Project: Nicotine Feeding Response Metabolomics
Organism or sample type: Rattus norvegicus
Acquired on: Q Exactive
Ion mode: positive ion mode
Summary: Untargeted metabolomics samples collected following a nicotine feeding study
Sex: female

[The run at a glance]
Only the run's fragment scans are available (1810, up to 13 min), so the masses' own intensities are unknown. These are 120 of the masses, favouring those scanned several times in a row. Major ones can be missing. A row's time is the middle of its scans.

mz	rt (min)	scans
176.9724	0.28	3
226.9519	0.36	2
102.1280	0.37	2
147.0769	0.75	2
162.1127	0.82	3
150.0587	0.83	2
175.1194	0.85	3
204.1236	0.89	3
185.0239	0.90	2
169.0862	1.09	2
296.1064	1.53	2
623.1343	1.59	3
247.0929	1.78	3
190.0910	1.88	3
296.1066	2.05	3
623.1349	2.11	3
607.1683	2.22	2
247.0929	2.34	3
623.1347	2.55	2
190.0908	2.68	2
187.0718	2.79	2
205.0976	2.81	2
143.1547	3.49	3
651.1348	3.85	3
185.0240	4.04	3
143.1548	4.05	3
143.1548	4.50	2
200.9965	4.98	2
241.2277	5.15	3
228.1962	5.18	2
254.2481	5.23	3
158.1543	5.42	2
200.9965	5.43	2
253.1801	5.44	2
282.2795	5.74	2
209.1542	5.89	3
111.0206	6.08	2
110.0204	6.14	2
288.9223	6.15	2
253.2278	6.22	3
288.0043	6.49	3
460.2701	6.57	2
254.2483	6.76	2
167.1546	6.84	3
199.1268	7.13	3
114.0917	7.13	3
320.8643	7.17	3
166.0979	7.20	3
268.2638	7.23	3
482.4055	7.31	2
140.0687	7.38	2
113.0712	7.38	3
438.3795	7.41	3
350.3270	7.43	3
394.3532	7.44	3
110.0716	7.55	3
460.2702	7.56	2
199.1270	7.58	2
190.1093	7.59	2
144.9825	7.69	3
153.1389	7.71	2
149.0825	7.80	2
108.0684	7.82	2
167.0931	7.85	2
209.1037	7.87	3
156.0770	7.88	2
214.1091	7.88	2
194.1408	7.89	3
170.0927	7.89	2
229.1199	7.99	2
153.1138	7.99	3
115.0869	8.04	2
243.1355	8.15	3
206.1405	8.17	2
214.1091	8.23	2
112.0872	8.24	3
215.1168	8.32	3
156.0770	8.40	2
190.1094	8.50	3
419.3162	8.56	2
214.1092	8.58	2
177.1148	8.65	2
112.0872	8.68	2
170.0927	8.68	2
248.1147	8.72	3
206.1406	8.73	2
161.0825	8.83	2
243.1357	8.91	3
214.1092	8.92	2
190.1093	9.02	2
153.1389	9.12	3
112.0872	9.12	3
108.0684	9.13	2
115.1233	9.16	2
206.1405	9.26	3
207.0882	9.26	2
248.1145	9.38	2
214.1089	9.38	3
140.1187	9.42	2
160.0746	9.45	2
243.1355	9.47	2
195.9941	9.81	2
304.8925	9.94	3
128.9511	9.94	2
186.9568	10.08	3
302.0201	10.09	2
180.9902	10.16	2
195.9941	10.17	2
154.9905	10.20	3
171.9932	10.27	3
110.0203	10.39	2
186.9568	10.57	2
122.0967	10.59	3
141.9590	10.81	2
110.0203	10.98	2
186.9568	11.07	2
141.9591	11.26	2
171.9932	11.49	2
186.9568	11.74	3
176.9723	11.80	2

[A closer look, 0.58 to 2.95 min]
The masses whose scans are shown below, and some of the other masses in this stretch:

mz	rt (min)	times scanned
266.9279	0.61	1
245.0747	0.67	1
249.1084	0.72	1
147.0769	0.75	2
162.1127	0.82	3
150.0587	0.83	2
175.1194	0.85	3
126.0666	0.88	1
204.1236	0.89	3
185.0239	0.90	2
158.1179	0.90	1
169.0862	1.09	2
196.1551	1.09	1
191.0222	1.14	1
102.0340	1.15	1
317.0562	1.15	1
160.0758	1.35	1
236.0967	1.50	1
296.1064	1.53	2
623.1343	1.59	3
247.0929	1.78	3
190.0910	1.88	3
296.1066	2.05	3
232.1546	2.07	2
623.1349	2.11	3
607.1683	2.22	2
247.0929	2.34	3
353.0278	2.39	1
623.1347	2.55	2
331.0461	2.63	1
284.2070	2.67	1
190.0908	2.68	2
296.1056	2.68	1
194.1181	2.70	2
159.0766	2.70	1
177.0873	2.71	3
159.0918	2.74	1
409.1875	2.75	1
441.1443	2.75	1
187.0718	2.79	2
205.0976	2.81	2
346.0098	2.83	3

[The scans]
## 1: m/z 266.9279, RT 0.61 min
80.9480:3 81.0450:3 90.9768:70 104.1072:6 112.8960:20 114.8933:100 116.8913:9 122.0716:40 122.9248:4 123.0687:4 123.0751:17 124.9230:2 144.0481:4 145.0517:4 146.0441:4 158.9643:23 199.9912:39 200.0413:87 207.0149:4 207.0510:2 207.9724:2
Unassigned.

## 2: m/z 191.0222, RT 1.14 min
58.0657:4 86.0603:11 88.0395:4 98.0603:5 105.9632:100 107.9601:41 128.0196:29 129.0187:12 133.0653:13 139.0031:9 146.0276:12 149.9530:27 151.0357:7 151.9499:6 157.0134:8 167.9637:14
Ion formula probably C7H8KN2O2+. Another ion of the same compound would help confirm this. Some main peaks are unassigned, so the spectrum may be mixed.

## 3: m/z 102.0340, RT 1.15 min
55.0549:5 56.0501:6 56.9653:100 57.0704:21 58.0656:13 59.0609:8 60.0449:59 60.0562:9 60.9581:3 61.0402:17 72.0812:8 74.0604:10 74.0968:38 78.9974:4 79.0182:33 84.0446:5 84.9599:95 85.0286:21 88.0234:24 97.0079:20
Not annotated.

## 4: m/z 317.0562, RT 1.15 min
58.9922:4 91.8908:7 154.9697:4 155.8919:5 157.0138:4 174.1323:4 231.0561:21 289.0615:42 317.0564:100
Losses from the precursor: CO to 289.0615, C3H2O3 to 231.0561.

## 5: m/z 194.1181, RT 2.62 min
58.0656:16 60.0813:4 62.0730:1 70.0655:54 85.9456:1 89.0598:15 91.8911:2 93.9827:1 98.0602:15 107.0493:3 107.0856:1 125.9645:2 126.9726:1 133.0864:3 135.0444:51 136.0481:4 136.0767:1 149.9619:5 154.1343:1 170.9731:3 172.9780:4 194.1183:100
Ion C11H16NO2+, likely [M+H]+ of C11H15NO2; structure open. (p = 0.84).
Assigned peaks:
58.0656: C3H8N+
60.0813: C3H10N+
70.0655: C4H8N+
98.0602: C5H8NO+ (C6H8O lost)
107.0493: C7H7O+ (C4H9NO lost)
135.0444: C8H7O2+ (C3H9N lost)
194.1183: C11H16NO2+ (precursor)

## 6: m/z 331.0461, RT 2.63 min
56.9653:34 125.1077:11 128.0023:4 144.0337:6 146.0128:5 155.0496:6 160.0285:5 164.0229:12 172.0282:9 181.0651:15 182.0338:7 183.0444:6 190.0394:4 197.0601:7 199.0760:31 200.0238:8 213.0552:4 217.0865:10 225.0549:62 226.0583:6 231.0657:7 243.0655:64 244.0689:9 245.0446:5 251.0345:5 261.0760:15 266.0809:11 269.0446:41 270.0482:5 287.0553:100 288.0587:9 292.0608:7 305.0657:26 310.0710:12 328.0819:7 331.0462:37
Tentative formulas, best first: C16H11O8+, score 0.57. If C16H11O8+: peaks explained: 287.0553 C15H11O6+, 269.0446 C15H9O5+, 245.0446 C13H9O5+, 243.0655 C14H11O4+, 231.0657 C13H11O4+, 225.0549 C14H9O3+, 213.0552 C13H9O3+, 199.0760 C13H11O2+, 197.0601 C13H9O2+, 183.0444 C12H7O2+, 181.0651 C13H9O+, 155.0496 C11H7O+. Losses from the precursor: CO2 to 287.0553.

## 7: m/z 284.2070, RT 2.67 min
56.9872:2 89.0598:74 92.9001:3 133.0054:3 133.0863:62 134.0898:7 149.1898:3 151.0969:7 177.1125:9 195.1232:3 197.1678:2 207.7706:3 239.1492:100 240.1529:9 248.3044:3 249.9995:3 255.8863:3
Tentatively 3,6,9,12,15-Pentaoxaheptadecan-1-ol, CCOCCOCCOCCOCCOCCO (C12H26O6, [M+NH4]+). (p = 0.54). Likely class: Organooxygen compounds.
Assigned peaks:
89.0598: C4H9O2+
133.0863: C6H13O3+
151.0969: C6H15O4+
239.1492: C10H23O6+ (C2H7N lost)
Structure candidates for C12H26O6 [M+NH4]+, most likely first:
3,6,9,12,15-Pentaoxaheptadecan-1-ol, CCOCCOCCOCCOCCOCCO (54%)
not listed (46%)

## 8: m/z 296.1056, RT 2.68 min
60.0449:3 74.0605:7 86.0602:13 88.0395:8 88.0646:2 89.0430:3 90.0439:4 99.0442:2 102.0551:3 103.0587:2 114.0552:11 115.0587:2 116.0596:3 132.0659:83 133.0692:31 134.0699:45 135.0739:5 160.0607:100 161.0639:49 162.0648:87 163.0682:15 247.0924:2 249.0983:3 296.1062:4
By mass alone: 132.0659 C5H10NO3+, 114.0552 C5H8NO2+, 88.0395 C3H6NO2+, 86.0602 C4H8NO+, 74.0605 C3H8NO+.

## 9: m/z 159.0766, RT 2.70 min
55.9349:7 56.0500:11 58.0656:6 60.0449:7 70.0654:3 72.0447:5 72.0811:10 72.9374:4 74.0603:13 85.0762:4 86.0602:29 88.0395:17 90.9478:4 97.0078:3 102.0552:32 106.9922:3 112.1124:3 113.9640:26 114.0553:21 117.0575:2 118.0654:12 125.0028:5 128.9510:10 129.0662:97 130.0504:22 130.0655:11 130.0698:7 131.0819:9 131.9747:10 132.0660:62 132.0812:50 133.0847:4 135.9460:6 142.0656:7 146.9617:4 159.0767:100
Ion formula probably C6H11N2O3+. (p = 0.63).
Assigned peaks:
56.0500: C3H6N+
58.0656: C3H8N+
60.0449: C2H6NO+ (C4H5NO2 lost)
72.0447: C3H6NO+ (C3H5NO2 lost)
72.0811: C4H10N+ (C2HNO3 lost)
74.0603: C3H8NO+ (C3H3NO2 lost)
86.0602: C4H8NO+ (C2H3NO2 lost)
88.0395: C3H6NO2+ (C3H5NO lost)
102.0552: C4H8NO2+ (C2H3NO lost)
114.0553: C5H8NO2+ (CH3NO lost)
129.0662: C5H9N2O2+ (CH2O lost)
130.0504: C5H8NO3+ (CH3N lost)
131.0819: C5H11N2O2+ (CO lost)
132.0660: C5H10NO3+ (HCN lost)
159.0767: C6H11N2O3+ (precursor)

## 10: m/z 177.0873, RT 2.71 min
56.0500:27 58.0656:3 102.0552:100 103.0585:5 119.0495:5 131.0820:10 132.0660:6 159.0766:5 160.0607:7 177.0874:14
[M+H]+ of C6H12N2O4, probably Ethylenediaminediacetic acid, O=C(O)CNCCNCC(=O)O. (p = 0.72). Likely class: Carboxylic acids and derivatives.
Assigned peaks:
56.0500: C3H6N+
102.0552: C4H8NO2+ (C2H5NO2 lost)
131.0820: C5H11N2O2+ (CH2O2 lost)
132.0660: C5H10NO3+ (CH3NO lost)
159.0766: C6H11N2O3+ (H2O lost)
160.0607: C6H10NO4+ (NH3 lost)
177.0874: C6H13N2O4+ (precursor)
Structure candidates for C6H12N2O4 [M+H]+, most likely first:
Ethylenediaminediacetic acid, O=C(O)CNCCNCC(=O)O (72%)
2-[2-aminoethyl(carboxymethyl)amino]acetic acid, NCCN(CC(=O)O)CC(=O)O (11%)
not listed (17%)

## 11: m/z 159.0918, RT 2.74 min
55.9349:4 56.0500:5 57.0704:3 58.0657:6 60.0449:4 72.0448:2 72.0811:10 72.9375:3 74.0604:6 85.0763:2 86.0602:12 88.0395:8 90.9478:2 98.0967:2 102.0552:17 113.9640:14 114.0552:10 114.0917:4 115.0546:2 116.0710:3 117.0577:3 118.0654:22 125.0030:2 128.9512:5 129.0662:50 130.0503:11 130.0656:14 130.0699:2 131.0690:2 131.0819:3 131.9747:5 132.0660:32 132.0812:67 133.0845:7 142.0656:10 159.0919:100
Composition C10H11N2+; not identified further.

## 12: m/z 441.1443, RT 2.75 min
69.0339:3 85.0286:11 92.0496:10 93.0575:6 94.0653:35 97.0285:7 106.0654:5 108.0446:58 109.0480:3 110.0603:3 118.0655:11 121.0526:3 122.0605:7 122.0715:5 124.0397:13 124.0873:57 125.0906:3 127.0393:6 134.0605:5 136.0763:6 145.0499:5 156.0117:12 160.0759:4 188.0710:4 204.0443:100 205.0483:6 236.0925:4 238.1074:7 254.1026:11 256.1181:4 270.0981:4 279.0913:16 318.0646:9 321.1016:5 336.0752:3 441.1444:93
[M+H]+ of C18H24N4O7S, probably Cc1cc(C)nc(NS(=O)(=O)c2ccc(NC3OC(CO)C(O)C(O)C3O)cc2)n1. (p = 0.72). Likely class: Benzene and substituted derivatives.
Assigned peaks:
85.0286: C4H5O2+
92.0496: C6H6N+
94.0653: C6H8N+
97.0285: C5H5O2+
106.0654: C7H8N+
108.0446: C6H6NO+
118.0655: C8H8N+
122.0605: C7H8NO+
122.0715: C6H8N3+
124.0397: C6H6NO2+
124.0873: C6H10N3+
127.0393: C6H7O3+
134.0605: C8H8NO+
136.0763: C8H10NO+
145.0499: C6H9O4+
156.0117: C6H6NO2S+
160.0759: C10H10NO+
238.1074: C12H16NO4+
254.1026: C12H16NO5+
270.0981: C12H16NO6+
279.0913: C12H15N4O2S+
318.0646: C12H16NO7S+
441.1444: C18H25N4O7S+ (precursor)
Structure candidates for C18H24N4O7S [M+H]+, most likely first:
Cc1cc(C)nc(NS(=O)(=O)c2ccc(NC3OC(CO)C(O)C(O)C3O)cc2)n1 (72%)
not listed (28%)

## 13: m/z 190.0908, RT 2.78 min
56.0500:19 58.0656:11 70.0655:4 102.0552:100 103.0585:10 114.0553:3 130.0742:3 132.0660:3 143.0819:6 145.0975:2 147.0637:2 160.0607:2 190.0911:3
Tentatively 2-[3-(carboxymethyl)imidazolidin-1-yl]acetic acid, O=C(O)CN1CCN(CC(=O)O)C1 (C7H12N2O4, [M+H]+). (p = 0.58) Likely class: Carboxylic acids and derivatives. What was isolated is the M+1 isotope of that ion.

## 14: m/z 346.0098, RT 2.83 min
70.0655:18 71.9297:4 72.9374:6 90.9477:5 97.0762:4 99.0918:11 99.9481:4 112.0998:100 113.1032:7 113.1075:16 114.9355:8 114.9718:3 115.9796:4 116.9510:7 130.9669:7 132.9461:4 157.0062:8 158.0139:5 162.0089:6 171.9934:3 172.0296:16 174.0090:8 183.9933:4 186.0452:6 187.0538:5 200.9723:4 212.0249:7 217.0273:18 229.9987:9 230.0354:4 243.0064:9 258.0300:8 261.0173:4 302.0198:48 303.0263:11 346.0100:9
Reads as iron adduct ion (FeC10H14N2O8+). This scan alone may not settle the call. (p = 0.70)

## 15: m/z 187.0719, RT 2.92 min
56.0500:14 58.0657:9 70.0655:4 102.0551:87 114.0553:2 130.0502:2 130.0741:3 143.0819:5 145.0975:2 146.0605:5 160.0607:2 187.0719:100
Ion formula probably C7H11N2O4+. (p = 0.60).
Assigned peaks:
56.0500: C3H6N+
58.0657: C3H8N+
70.0655: C4H8N+
102.0551: C4H8NO2+ (C3H3NO2 lost)
143.0819: C6H11N2O2+ (CO2 lost)
187.0719: C7H11N2O4+ (precursor)
Structure candidates for C7H11N2O4 [M]+, most likely first:
O=C(O)C[N+]1(CC(=O)O)C=NCC1 (11%)
not listed (89%)

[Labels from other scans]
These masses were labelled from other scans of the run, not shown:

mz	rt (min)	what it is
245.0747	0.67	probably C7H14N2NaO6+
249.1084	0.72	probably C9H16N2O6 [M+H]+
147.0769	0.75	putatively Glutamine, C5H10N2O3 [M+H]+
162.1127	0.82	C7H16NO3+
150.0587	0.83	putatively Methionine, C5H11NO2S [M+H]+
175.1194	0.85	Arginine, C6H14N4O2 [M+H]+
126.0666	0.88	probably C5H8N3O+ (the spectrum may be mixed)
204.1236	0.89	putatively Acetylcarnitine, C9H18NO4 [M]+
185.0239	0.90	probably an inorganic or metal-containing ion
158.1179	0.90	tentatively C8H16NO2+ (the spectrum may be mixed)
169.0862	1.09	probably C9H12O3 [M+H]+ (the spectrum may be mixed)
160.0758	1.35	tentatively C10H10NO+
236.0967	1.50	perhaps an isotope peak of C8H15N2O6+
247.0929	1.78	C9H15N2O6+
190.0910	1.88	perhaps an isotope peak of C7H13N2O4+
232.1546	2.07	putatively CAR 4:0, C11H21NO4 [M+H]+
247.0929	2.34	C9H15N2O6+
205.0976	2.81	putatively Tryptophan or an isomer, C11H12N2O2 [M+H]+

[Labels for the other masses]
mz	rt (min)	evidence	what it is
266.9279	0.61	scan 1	no label
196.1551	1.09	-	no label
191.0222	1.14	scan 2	tentatively C7H8KN2O2+ (the spectrum may be mixed)
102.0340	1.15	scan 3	no label
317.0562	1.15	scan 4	no label
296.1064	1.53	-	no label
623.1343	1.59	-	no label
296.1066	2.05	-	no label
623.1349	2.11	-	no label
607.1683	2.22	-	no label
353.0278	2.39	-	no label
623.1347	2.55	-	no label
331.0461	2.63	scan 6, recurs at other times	no label (perhaps background, or a peak's tail)
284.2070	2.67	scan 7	tentatively 3,6,9,12,15-Pentaoxaheptadecan-1-ol, C12H26O6 [M+NH4]+, usually a lab contaminant
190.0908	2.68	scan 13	perhaps an isotope peak of C7H13N2O4+
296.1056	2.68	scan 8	no label
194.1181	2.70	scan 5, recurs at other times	probably C11H15NO2 [M+H]+ (perhaps background, or a peak's tail)
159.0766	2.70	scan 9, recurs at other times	tentatively C6H11N2O3+ (perhaps background, or a peak's tail)
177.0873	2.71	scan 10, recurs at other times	likely Ethylenediaminediacetic acid, C6H12N2O4 [M+H]+ (perhaps background, or a peak's tail)
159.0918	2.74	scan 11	probably C10H11N2+
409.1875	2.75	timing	probably [2M+H]+ of the molecule that gives 205.0976 (putatively Tryptophan or an isomer)
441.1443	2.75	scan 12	likely Cc1cc(C)nc(NS(=O)(=O)c2ccc(NC3OC(CO)C(O)C(O)C3O)cc2)n1, C18H24N4O7S [M+H]+
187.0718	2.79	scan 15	tentatively C7H11N2O4+
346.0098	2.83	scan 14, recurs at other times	probably an iron adduct ion (perhaps background, or a peak's tail)

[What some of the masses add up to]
- At 2.81 min, 2 masses probably come from one molecule, putatively Tryptophan or an isomer (C11H12N2O2): 205.0976 [M+H]+ and 409.1875 [2M+H]+.